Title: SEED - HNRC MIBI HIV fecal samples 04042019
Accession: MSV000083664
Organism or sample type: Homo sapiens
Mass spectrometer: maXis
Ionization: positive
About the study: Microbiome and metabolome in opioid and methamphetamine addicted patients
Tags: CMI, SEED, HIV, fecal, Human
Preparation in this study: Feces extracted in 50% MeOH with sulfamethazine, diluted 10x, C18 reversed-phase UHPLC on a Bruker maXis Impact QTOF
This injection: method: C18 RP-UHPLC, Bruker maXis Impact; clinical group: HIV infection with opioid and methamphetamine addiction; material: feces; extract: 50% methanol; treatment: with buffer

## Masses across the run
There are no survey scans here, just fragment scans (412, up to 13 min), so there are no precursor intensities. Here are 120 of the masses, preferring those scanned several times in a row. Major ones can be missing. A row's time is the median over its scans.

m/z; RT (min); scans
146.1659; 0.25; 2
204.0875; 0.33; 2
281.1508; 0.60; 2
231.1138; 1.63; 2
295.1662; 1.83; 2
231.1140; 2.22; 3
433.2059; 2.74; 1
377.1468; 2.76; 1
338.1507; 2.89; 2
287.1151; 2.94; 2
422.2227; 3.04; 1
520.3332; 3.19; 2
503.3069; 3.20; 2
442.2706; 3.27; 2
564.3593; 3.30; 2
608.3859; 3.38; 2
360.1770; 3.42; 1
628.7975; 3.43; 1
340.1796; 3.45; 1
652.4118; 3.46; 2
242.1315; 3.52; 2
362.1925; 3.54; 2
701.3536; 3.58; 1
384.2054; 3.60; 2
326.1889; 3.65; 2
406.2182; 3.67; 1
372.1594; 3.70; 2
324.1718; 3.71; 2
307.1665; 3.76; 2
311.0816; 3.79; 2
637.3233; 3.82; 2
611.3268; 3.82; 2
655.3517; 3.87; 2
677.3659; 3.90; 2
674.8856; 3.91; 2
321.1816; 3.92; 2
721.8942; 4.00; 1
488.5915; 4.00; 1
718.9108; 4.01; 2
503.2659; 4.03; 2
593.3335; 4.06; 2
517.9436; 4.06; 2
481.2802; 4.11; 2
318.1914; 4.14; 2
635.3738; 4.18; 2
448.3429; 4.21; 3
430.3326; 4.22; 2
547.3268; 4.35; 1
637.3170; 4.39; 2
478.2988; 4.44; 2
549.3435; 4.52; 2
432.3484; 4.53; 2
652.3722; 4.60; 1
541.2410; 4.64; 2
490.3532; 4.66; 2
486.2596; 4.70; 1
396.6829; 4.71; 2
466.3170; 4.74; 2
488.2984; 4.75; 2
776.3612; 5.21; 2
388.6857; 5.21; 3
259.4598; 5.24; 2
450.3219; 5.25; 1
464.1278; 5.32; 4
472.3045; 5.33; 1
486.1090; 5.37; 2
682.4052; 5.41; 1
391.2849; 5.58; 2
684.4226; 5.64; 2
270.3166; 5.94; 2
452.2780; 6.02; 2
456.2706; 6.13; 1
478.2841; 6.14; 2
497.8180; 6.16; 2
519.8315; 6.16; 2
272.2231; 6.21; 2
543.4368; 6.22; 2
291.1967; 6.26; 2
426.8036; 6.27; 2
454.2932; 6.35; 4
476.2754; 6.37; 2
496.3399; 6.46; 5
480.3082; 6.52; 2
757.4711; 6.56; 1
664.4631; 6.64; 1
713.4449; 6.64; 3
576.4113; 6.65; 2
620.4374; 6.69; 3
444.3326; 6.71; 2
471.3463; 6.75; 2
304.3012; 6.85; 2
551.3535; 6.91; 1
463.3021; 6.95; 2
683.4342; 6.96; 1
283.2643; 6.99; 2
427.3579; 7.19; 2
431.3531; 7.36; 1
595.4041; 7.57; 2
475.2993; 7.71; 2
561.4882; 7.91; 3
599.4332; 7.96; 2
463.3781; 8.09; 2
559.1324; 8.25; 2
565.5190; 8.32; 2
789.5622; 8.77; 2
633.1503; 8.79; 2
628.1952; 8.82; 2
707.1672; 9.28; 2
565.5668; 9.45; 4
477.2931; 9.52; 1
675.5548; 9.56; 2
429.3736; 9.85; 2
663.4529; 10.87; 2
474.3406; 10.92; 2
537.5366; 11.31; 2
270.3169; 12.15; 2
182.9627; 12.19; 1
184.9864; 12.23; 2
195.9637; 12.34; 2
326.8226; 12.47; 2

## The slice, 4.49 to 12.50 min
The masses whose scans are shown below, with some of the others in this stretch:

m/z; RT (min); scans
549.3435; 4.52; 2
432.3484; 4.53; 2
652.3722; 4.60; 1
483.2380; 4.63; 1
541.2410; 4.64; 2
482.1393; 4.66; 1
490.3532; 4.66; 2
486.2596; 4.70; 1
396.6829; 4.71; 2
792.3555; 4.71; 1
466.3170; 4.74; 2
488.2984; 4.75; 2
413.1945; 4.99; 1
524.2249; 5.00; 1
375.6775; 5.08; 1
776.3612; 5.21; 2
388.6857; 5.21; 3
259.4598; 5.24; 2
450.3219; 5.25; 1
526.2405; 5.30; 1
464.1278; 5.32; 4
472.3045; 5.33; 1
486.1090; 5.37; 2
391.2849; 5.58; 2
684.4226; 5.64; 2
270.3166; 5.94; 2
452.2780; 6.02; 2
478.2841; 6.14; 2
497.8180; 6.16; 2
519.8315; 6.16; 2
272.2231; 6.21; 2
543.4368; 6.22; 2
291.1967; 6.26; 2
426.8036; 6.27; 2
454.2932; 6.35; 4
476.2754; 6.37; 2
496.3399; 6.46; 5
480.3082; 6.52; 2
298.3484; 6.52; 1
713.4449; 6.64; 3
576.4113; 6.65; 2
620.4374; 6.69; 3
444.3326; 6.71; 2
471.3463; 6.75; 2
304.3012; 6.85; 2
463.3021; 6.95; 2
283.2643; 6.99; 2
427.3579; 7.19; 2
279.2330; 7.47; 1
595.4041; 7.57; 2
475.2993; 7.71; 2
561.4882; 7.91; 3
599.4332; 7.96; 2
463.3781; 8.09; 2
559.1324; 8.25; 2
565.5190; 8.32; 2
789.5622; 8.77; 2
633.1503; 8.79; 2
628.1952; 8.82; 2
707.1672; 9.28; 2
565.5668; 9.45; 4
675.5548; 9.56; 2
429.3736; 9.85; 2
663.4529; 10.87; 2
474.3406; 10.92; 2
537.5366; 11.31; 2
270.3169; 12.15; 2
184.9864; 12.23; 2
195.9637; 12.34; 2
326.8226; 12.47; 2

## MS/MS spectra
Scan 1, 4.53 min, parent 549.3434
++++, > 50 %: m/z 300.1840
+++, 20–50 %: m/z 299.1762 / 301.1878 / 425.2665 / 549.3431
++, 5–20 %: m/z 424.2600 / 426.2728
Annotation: C32H45N4O4+; most likely C32H44N4O4 as [M+H]+. No structure assigned. This scan alone may not settle the call. Confidence 0.89.
Assigned peaks:
- 549.3431 = C32H45N4O4+ (precursor)
- 424.2600 = C25H34N3O3+
- 299.1762 = C18H23N2O2+

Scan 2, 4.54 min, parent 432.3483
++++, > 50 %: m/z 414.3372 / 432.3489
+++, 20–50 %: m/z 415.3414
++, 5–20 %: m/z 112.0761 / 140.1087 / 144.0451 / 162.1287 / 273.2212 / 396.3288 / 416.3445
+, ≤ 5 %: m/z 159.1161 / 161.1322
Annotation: C27H46NO3+; most likely C27H45NO3 as [M+H]+. No structure assigned. Confidence 0.98. Likely class: Steroids and steroid derivatives.
Assigned peaks:
- 432.3489 = C27H46NO3+ (precursor)
- 414.3372 = C27H44NO2+ (H2O lost)
- 396.3288 = C27H42NO+ (2 H2O lost)
- 273.2212 = C19H29O+
- 162.1287 = C11H16N+
- 144.0451 = C9H6NO+
- 140.1087 = C8H14NO+
- 112.0761 = C6H10NO+

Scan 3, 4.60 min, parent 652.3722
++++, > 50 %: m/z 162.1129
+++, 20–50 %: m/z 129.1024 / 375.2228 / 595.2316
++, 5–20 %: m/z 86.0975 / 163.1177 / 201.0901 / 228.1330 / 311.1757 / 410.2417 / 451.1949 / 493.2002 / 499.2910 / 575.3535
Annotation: Low-mass fragments fit 86.0975 C5H12N+.

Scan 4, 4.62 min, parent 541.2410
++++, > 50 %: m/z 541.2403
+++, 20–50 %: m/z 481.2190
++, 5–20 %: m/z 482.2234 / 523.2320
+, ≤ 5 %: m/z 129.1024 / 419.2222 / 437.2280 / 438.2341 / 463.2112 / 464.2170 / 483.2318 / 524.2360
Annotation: C28H38NaO9+; most likely C28H38O9 as [M+Na]+. No structure assigned. Confidence 0.99.
Assigned peaks:
- 541.2403 = C28H38NaO9+ (precursor)
- 523.2320 = C28H36NaO8+ (H2O lost)
- 481.2190 = C26H34NaO7+ (C2H4O2 lost)

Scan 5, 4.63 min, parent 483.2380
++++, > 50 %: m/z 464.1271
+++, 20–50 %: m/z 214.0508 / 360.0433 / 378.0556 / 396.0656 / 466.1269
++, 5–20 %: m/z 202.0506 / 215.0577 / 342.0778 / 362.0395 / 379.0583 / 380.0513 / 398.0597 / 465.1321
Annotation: Tentative composition C26H36NaO7+. This ion alone may not settle the call. Some main peaks are unassigned, so the spectrum may be mixed.

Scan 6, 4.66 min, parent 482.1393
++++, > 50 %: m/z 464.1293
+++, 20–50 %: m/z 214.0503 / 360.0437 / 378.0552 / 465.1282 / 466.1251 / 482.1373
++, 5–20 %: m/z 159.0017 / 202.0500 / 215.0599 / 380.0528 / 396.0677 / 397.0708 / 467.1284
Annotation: Ranked ion formulas (unconfirmed): C24H24N3O6S+, score 0.25. Mass differences fit H2O to 464.1293.

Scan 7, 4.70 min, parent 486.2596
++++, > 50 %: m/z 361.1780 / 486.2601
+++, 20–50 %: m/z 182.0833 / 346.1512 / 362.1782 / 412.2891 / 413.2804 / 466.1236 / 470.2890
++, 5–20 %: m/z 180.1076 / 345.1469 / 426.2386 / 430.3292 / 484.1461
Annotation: Tentative composition C26H36N3O6+. This scan alone may not settle the call. Confidence 0.73.
Assigned peaks:
- 486.2601 = C26H36N3O6+ (precursor)
- 426.2386 = C24H32N3O4+ (C2H4O2 lost)
- 362.1782 = C23H24NO3+
- 361.1780 = C19H25N2O5+
- 345.1469 = C18H21N2O5+
- 182.0833 = C9H12NO3+

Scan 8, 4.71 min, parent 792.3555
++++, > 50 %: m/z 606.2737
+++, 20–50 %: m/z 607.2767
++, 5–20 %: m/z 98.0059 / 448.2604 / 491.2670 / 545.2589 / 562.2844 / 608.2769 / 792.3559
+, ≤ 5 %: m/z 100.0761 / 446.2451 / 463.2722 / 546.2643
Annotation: Tentatively CN(Cc1csc(C(C)(C)O)n1)C(=O)NC(CCN1CCOCC1)C(=O)NC(CCC(Cc1ccccc1)NC(=O)OCc1cncs1)Cc1ccccc1 (C40H53N7O6S2, [M+H]+). Confidence 0.60. Likely class: Carboxylic acids and derivatives.
Assigned peaks:
- 792.3559 = C40H54N7O6S2+ (precursor)
- 98.0059 = C4H4NS+
Structure candidates for C40H53N7O6S2 [M+H]+, most likely first:
- CN(Cc1csc(C(C)(C)O)n1)C(=O)NC(CCN1CCOCC1)C(=O)NC(CCC(Cc1ccccc1)NC(=O)OCc1cncs1)Cc1ccccc1, p=0.60
- CC(CO)c1nc(CN(C)C(=O)NC(CCN2CCOCC2)C(=O)NC(CCC(Cc2ccccc2)NC(=O)OCc2cncs2)Cc2ccccc2)cs1 (in silico), p=0.04
- none of these, p=0.36

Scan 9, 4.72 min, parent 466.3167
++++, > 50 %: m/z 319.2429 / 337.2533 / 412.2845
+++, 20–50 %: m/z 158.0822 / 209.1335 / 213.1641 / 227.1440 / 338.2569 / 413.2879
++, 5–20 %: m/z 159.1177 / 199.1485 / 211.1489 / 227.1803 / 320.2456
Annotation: [M+H]+ of glycocholic acid (C26H43NO6); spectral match. CC(CCC(=O)NCC(=O)O)C1CCC2C3C(O)CC4CC(O)CCC4(C)C3CC(O)C12C.
Assigned peaks:
- 337.2533 = C24H33O+
- 319.2429 = C24H31+
- 227.1803 = C17H23+
- 227.1440 = C16H19O+
- 213.1641 = C16H21+
- 211.1489 = C16H19+
- 209.1335 = C16H17+
- 199.1485 = C15H19+
- 159.1177 = C12H15+
- 158.0822 = C7H12NO3+ (*C(C)CCC(=O)NCC(=O)O)

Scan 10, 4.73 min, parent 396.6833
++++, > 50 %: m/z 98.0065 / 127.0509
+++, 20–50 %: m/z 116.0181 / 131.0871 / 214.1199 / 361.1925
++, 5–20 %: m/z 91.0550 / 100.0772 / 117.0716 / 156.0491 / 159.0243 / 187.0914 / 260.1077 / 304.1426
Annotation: Low-mass fragments fit 131.0871 C10H11+, 117.0716 C9H9+, 100.0772 C5H10NO+, 91.0550 C7H7+. Possible markers: 91.0550 (benzyl or tropylium).

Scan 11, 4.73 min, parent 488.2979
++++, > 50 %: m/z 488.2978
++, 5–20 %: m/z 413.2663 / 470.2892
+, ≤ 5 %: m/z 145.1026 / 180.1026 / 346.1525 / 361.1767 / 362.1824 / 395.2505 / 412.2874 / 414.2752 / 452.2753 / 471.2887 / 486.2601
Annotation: Elutes with scan 9, and the two masses fit one molecule, C26H43NO6, as [M+H]+ there and [M+Na]+ here. [M+Na]+ of C26H43NO6; probably glycocholic acid, CC(CCC(=O)NCC(=O)O)C1CCC2C3C(O)CC4CC(O)CCC4(C)C3CC(O)C12C or a near isomer. Confidence 0.78. Likely class: Steroids and steroid derivatives.
Assigned peaks:
- 488.2978 = C26H43NNaO6+ (precursor)
- 470.2892 = C26H41NNaO5+ (H2O lost)
- 413.2663 = C24H38NaO4+ (C2H5NO2 lost)
- 180.1026 = C10H14NO2+
- 145.1026 = C11H13+
Structure candidates for C26H43NO6 [M+Na]+, most likely first:
- glycocholic acid, CC(CCC(=O)NCC(=O)O)C1CCC2C3C(O)CC4CC(O)CCC4(C)C3CC(O)C12C, p=0.37
- CC(CCC(=O)NCC(=O)O)C1CCC2C3CC(O)C4CC(O)CCC4(C)C3CC(O)C12C, p=0.11
- CC(CCC(=O)NCC(=O)O)C1CCC2C3(O)CCC4CC(O)CCC4(C)C3CC(O)C12C, p=0.05
- none of these, p=0.47

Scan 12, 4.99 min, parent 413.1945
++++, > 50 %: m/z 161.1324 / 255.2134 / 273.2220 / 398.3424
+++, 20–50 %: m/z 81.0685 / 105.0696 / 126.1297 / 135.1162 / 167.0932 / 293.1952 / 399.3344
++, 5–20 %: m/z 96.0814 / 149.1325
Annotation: Low-mass fragments fit 126.1297 C8H16N+, 96.0814 C6H10N+.

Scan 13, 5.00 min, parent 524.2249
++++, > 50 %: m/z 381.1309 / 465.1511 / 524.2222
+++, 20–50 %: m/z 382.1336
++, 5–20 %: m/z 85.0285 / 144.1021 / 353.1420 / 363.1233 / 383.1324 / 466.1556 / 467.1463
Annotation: Mass differences fit C3H9N to 465.1511. Low-mass fragments fit 85.0285 C4H5O2+.

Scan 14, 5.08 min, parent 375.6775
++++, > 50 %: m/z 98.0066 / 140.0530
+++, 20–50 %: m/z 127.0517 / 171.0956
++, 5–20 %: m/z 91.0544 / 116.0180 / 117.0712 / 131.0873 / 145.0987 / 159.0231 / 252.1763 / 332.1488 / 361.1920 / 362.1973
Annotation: Low-mass fragments fit 131.0873 C10H11+, 117.0712 C9H9+, 91.0544 C7H7+.

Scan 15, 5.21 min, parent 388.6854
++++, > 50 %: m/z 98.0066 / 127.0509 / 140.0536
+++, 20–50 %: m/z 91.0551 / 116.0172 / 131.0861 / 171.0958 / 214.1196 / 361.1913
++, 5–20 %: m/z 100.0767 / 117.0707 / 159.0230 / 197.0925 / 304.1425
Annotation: Low-mass fragments fit 131.0861 C10H11+, 117.0707 C9H9+, 91.0551 C7H7+. Possible markers: 91.0551 (benzyl or tropylium).

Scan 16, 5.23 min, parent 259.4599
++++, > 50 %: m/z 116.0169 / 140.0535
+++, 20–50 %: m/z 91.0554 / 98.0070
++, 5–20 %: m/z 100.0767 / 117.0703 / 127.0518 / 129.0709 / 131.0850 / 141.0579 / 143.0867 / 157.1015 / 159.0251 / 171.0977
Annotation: No confident match or formula.

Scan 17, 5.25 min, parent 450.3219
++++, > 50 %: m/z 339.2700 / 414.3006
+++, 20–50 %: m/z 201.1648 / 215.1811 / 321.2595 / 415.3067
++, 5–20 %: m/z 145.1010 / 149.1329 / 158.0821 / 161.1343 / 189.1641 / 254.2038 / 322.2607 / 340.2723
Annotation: [M+H]+ of C26H43NO5, probably Glycoursodeoxycholic acid, CC(CCC(=O)NCC(=O)O)C1CCC2C3C(O)CC4CC(O)CCC4(C)C3CCC12C. Confidence 0.82. Likely class: Steroids and steroid derivatives.
Assigned peaks:
- 414.3006 = C26H40NO3+ (2 H2O lost)
- 339.2700 = C24H35O+
- 321.2595 = C24H33+
- 215.1811 = C16H23+
- 201.1648 = C15H21+
- 189.1641 = C14H21+
- 161.1343 = C12H17+
- 158.0821 = C7H12NO3+ (*C(C)CCC(=O)NCC(=O)O)
- 149.1329 = C11H17+
- 145.1010 = C11H13+
Structure candidates for C26H43NO5 [M+H]+, most likely first:
- Glycoursodeoxycholic acid, CC(CCC(=O)NCC(=O)O)C1CCC2C3C(O)CC4CC(O)CCC4(C)C3CCC12C, p=0.82
- glycodeoxycholic acid, CC(CCC(=O)NCC(=O)O)C1CCC2C3CCC4CC(O)CCC4(C)C3CC(O)C12C, p=0.03
- none of these, p=0.15

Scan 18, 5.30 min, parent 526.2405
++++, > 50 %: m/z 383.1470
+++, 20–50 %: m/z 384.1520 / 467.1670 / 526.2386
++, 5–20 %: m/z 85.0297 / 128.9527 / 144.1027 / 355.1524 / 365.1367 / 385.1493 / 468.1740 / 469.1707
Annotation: Mass differences fit C3H9N to 467.1670. Low-mass fragments fit 85.0297 C4H5O2+.

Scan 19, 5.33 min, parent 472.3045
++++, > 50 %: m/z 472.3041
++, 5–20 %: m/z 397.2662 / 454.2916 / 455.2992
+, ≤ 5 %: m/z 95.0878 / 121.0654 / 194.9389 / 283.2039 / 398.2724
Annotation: Elutes with scan 17, and the two masses fit one molecule, C26H43NO5, as [M+H]+ there and [M+Na]+ here. The ion is then C26H43NNaO5+.

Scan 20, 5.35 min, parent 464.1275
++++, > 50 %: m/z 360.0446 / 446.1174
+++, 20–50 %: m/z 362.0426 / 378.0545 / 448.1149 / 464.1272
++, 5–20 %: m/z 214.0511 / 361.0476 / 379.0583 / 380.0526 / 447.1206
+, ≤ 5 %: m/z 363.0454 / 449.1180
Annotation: [M+H]+ of C23H23ClFNO6; a weak lead is COc1cc2c(cc1C(O)c1cccc(Cl)c1F)c(=O)c(C(=O)O)cn2C(CO)C(C)C or something close to it. Confidence 0.50. Likely class: Quinolines and derivatives.
Assigned peaks:
- 464.1272 = C23H24ClFNO6+ (precursor)
- 446.1174 = C23H22ClFNO5+ (H2O lost)
- 380.0526 = C21H12ClFNO3+
- 378.0545 = C18H14ClFNO5+ (C5H10O lost)
- 360.0446 = C18H12ClFNO4+
Structure candidates for C23H23ClFNO6 [M+H]+, most likely first:
- COc1cc2c(cc1C(O)c1cccc(Cl)c1F)c(=O)c(C(=O)O)cn2C(CO)C(C)C, p=0.30
- COc1cc2c(cc1Cc1ccc(O)c(Cl)c1F)c(=O)c(C(=O)O)cn2C(CO)C(C)C, p=0.22
- COc1cc2c(cc1Cc1cccc(Cl)c1F)c(O)c(C(=O)O)c(=O)n2C(CO)C(C)C, p=0.04
- none of these, p=0.44

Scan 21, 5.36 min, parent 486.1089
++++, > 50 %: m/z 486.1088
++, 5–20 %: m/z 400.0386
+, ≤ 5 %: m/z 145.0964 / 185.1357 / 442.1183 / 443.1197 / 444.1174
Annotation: Comes out with scan 20, and the two masses fit one molecule, C23H23ClFNO6, as [M+H]+ there and [M+Na]+ here. So this ion is probably C23H23ClFNNaO6+.
Assigned peaks:
- 486.1088 = C23H23ClFNNaO6+ (precursor)
- 442.1183 = C22H23ClFNNaO4+ (CO2 lost)
- 185.1357 = C11H18FO+

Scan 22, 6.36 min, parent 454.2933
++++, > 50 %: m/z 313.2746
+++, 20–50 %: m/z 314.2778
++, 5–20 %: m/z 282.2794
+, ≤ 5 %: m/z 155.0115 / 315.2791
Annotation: Fragments are those of a lysophosphatidylethanolamine. Mass fits LPE 16:0, C21H44NO7P, as [M+H]+.
Assigned peaks:
- 313.2746 = C19H37O3+
- 282.2794 = C18H36NO+
- 155.0115 = C3H8O5P+

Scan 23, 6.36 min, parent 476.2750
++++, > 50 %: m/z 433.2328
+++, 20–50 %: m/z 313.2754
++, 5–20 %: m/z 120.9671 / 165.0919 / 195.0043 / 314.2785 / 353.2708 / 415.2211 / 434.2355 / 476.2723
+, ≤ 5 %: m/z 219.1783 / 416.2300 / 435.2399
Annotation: Elutes with scan 22, and together they fit one molecule, C21H44NO7P, as [M+H]+ there and [M+Na]+ here. [M+Na]+ of LPE 16:0, C21H44NO7P; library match, given at the level the spectrum supports.
Assigned peaks:
- 476.2723 = C21H44NNaO7P+ (precursor)
- 433.2328 = C19H39NaO7P+ (C2H5N lost)
- 313.2754 = C19H37O3+
- 195.0043 = C3H9NaO6P+

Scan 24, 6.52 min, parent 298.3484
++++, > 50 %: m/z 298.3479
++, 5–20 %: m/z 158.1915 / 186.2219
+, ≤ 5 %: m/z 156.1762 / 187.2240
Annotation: The ion is C20H44N+. Confidence 1.00. Likely class: Organonitrogen compounds.
Assigned peaks:
- 298.3479 = C20H44N+ (precursor)
- 186.2219 = C12H28N+
- 158.1915 = C10H24N+
- 156.1762 = C10H22N+

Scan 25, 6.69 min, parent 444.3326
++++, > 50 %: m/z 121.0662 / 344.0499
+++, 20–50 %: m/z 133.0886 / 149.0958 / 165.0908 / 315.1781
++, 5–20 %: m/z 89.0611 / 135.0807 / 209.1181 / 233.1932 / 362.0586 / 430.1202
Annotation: The ion is C24H46NO6+. Confidence 1.00.
Assigned peaks:
- 233.1932 = C16H25O+
- 209.1181 = C12H17O3+
- 165.0908 = C10H13O2+
- 149.0958 = C10H13O+
- 135.0807 = C9H11O+
- 121.0662 = C8H9O+

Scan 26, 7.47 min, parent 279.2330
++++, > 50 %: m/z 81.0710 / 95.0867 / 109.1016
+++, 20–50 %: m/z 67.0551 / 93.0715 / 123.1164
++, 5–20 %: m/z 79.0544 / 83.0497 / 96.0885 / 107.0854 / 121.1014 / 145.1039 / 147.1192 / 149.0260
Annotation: The ion is C18H31O2+. Confidence 1.00. Likely class: Fatty Acyls.
Assigned peaks:
- 123.1164 = C9H15+
- 121.1014 = C9H13+
- 109.1016 = C8H13+
- 107.0854 = C8H11+
- 95.0867 = C7H11+
- 93.0715 = C7H9+
- 83.0497 = C5H7O+
- 81.0710 = C6H9+
- 79.0544 = C6H7+
- 67.0551 = C5H7+

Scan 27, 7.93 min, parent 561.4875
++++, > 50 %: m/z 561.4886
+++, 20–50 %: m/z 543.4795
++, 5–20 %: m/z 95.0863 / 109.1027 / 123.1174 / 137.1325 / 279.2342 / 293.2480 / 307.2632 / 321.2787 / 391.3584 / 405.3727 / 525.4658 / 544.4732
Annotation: The ion is C36H65O4+. Confidence 0.99. Likely class: Fatty Acyls.
Assigned peaks:
- 561.4886 = C36H65O4+ (precursor)
- 543.4795 = C36H63O3+ (H2O lost)
- 525.4658 = C36H61O2+ (2 H2O lost)
- 405.3727 = C27H49O2+
- 391.3584 = C26H47O2+
- 321.2787 = C21H37O2+
- 307.2632 = C20H35O2+
- 293.2480 = C19H33O2+
- 279.2342 = C18H31O2+
- 137.1325 = C10H17+
- 123.1174 = C9H15+
- 109.1027 = C8H13+
- 95.0863 = C7H11+

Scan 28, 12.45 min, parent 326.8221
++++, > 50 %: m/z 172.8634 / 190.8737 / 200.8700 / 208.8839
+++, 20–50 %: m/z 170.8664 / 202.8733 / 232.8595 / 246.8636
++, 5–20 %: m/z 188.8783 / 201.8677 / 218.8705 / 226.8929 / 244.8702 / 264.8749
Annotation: Reads as inorganic or metal-containing ion. Confidence 0.80.

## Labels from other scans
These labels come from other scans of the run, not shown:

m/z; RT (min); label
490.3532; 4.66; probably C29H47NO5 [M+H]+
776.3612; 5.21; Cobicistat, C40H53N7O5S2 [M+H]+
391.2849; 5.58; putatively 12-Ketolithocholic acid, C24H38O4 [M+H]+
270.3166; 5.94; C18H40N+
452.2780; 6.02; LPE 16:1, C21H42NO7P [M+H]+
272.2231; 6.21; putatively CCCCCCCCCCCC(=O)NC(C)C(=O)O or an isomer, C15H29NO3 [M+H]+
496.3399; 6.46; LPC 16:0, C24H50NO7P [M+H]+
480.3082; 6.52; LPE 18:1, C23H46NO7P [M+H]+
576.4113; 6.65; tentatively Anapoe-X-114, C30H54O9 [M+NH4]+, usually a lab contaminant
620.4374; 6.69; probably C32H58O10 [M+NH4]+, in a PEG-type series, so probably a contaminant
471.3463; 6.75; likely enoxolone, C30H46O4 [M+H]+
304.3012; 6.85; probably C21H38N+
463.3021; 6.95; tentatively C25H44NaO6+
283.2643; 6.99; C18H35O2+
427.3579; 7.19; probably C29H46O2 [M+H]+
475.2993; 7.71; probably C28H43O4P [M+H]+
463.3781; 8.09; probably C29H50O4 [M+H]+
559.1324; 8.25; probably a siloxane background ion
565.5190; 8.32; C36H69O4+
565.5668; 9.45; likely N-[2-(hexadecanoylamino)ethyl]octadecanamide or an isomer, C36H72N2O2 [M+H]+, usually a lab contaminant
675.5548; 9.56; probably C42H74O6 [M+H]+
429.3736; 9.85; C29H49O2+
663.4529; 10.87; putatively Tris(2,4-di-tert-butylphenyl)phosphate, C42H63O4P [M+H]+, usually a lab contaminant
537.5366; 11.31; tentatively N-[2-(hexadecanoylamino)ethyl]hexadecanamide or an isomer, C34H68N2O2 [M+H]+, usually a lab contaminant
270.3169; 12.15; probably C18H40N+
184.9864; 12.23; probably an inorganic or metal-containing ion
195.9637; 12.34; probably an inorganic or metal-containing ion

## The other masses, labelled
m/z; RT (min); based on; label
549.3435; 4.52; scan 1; probably C32H44N4O4 [M+H]+
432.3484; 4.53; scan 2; probably C27H45NO3 [M+H]+
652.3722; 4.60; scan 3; no label
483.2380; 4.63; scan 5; tentatively C26H36NaO7+ (the spectrum may be mixed)
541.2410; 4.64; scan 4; probably C28H38O9 [M+Na]+
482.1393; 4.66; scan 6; no label
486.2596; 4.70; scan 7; tentatively C26H36N3O6+
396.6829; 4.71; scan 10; no label
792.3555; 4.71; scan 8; tentatively CN(Cc1csc(C(C)(C)O)n1)C(=O)NC(CCN1CCOCC1)C(=O)NC(CCC(Cc1ccccc1)NC(=O)OCc1cncs1)Cc1ccccc1, C40H53N7O6S2 [M+H]+
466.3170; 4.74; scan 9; putatively glycocholic acid, C26H43NO6 [M+H]+
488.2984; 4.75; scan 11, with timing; probably [M+Na]+ of the molecule that gives 466.3170 (putatively glycocholic acid)
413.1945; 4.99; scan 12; no label
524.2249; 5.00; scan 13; no label
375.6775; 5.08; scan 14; no label
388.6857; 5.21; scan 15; no label
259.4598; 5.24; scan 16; no label
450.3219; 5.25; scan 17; likely Glycoursodeoxycholic acid, C26H43NO5 [M+H]+
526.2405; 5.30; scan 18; no label
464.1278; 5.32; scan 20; tentatively COc1cc2c(cc1C(O)c1cccc(Cl)c1F)c(=O)c(C(=O)O)cn2C(CO)C(C)C or an isomer, C23H23ClFNO6 [M+H]+
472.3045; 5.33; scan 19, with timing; probably [M+Na]+ of the molecule that gives 450.3219 (likely Glycoursodeoxycholic acid)
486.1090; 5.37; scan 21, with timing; probably [M+Na]+ of the molecule that gives 464.1278 (C23H23ClFNO6)
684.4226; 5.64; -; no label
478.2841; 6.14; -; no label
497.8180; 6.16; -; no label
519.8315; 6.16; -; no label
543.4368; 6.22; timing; probably [2M+H]+ of the molecule that gives 272.2231 (putatively CCCCCCCCCCCC(=O)NC(C)C(=O)O or an isomer)
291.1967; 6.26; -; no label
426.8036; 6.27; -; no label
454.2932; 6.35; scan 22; LPE 16:0, C21H44NO7P [M+H]+
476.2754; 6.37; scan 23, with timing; probably [M+Na]+ of the molecule that gives 454.2932 (LPE 16:0)
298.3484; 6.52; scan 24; C20H44N+
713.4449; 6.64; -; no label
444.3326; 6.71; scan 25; C24H46NO6+
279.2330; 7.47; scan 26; C18H31O2+
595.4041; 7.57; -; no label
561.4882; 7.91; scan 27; C36H65O4+
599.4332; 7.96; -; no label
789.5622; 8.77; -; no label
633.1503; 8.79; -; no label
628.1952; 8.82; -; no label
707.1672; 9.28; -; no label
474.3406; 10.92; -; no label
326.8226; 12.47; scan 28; probably an inorganic or metal-containing ion

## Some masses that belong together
- At 4.74 min, 2 masses probably come from one molecule, putatively glycocholic acid (C26H43NO6): 466.3170 [M+H]+ and 488.2984 [M+Na]+.
- At 5.25 min, 2 masses probably come from one molecule, likely Glycoursodeoxycholic acid (C26H43NO5): 450.3219 [M+H]+ and 472.3045 [M+Na]+.
- At 5.32 min, 2 masses probably come from one molecule, tentatively COc1cc2c(cc1C(O)c1cccc(Cl)c1F)c(=O)c(C(=O)O)cn2C(CO)C(C)C or an isomer (C23H23ClFNO6): 464.1278 [M+H]+ and 486.1090 [M+Na]+.
- At 6.21 min, 2 masses probably come from one molecule, putatively CCCCCCCCCCCC(=O)NC(C)C(=O)O or an isomer (C15H29NO3): 272.2231 [M+H]+ and 543.4368 [2M+H]+.
- At 6.35 min, 2 masses probably come from one molecule, LPE 16:0 (C21H44NO7P): 454.2932 [M+H]+ and 476.2754 [M+Na]+.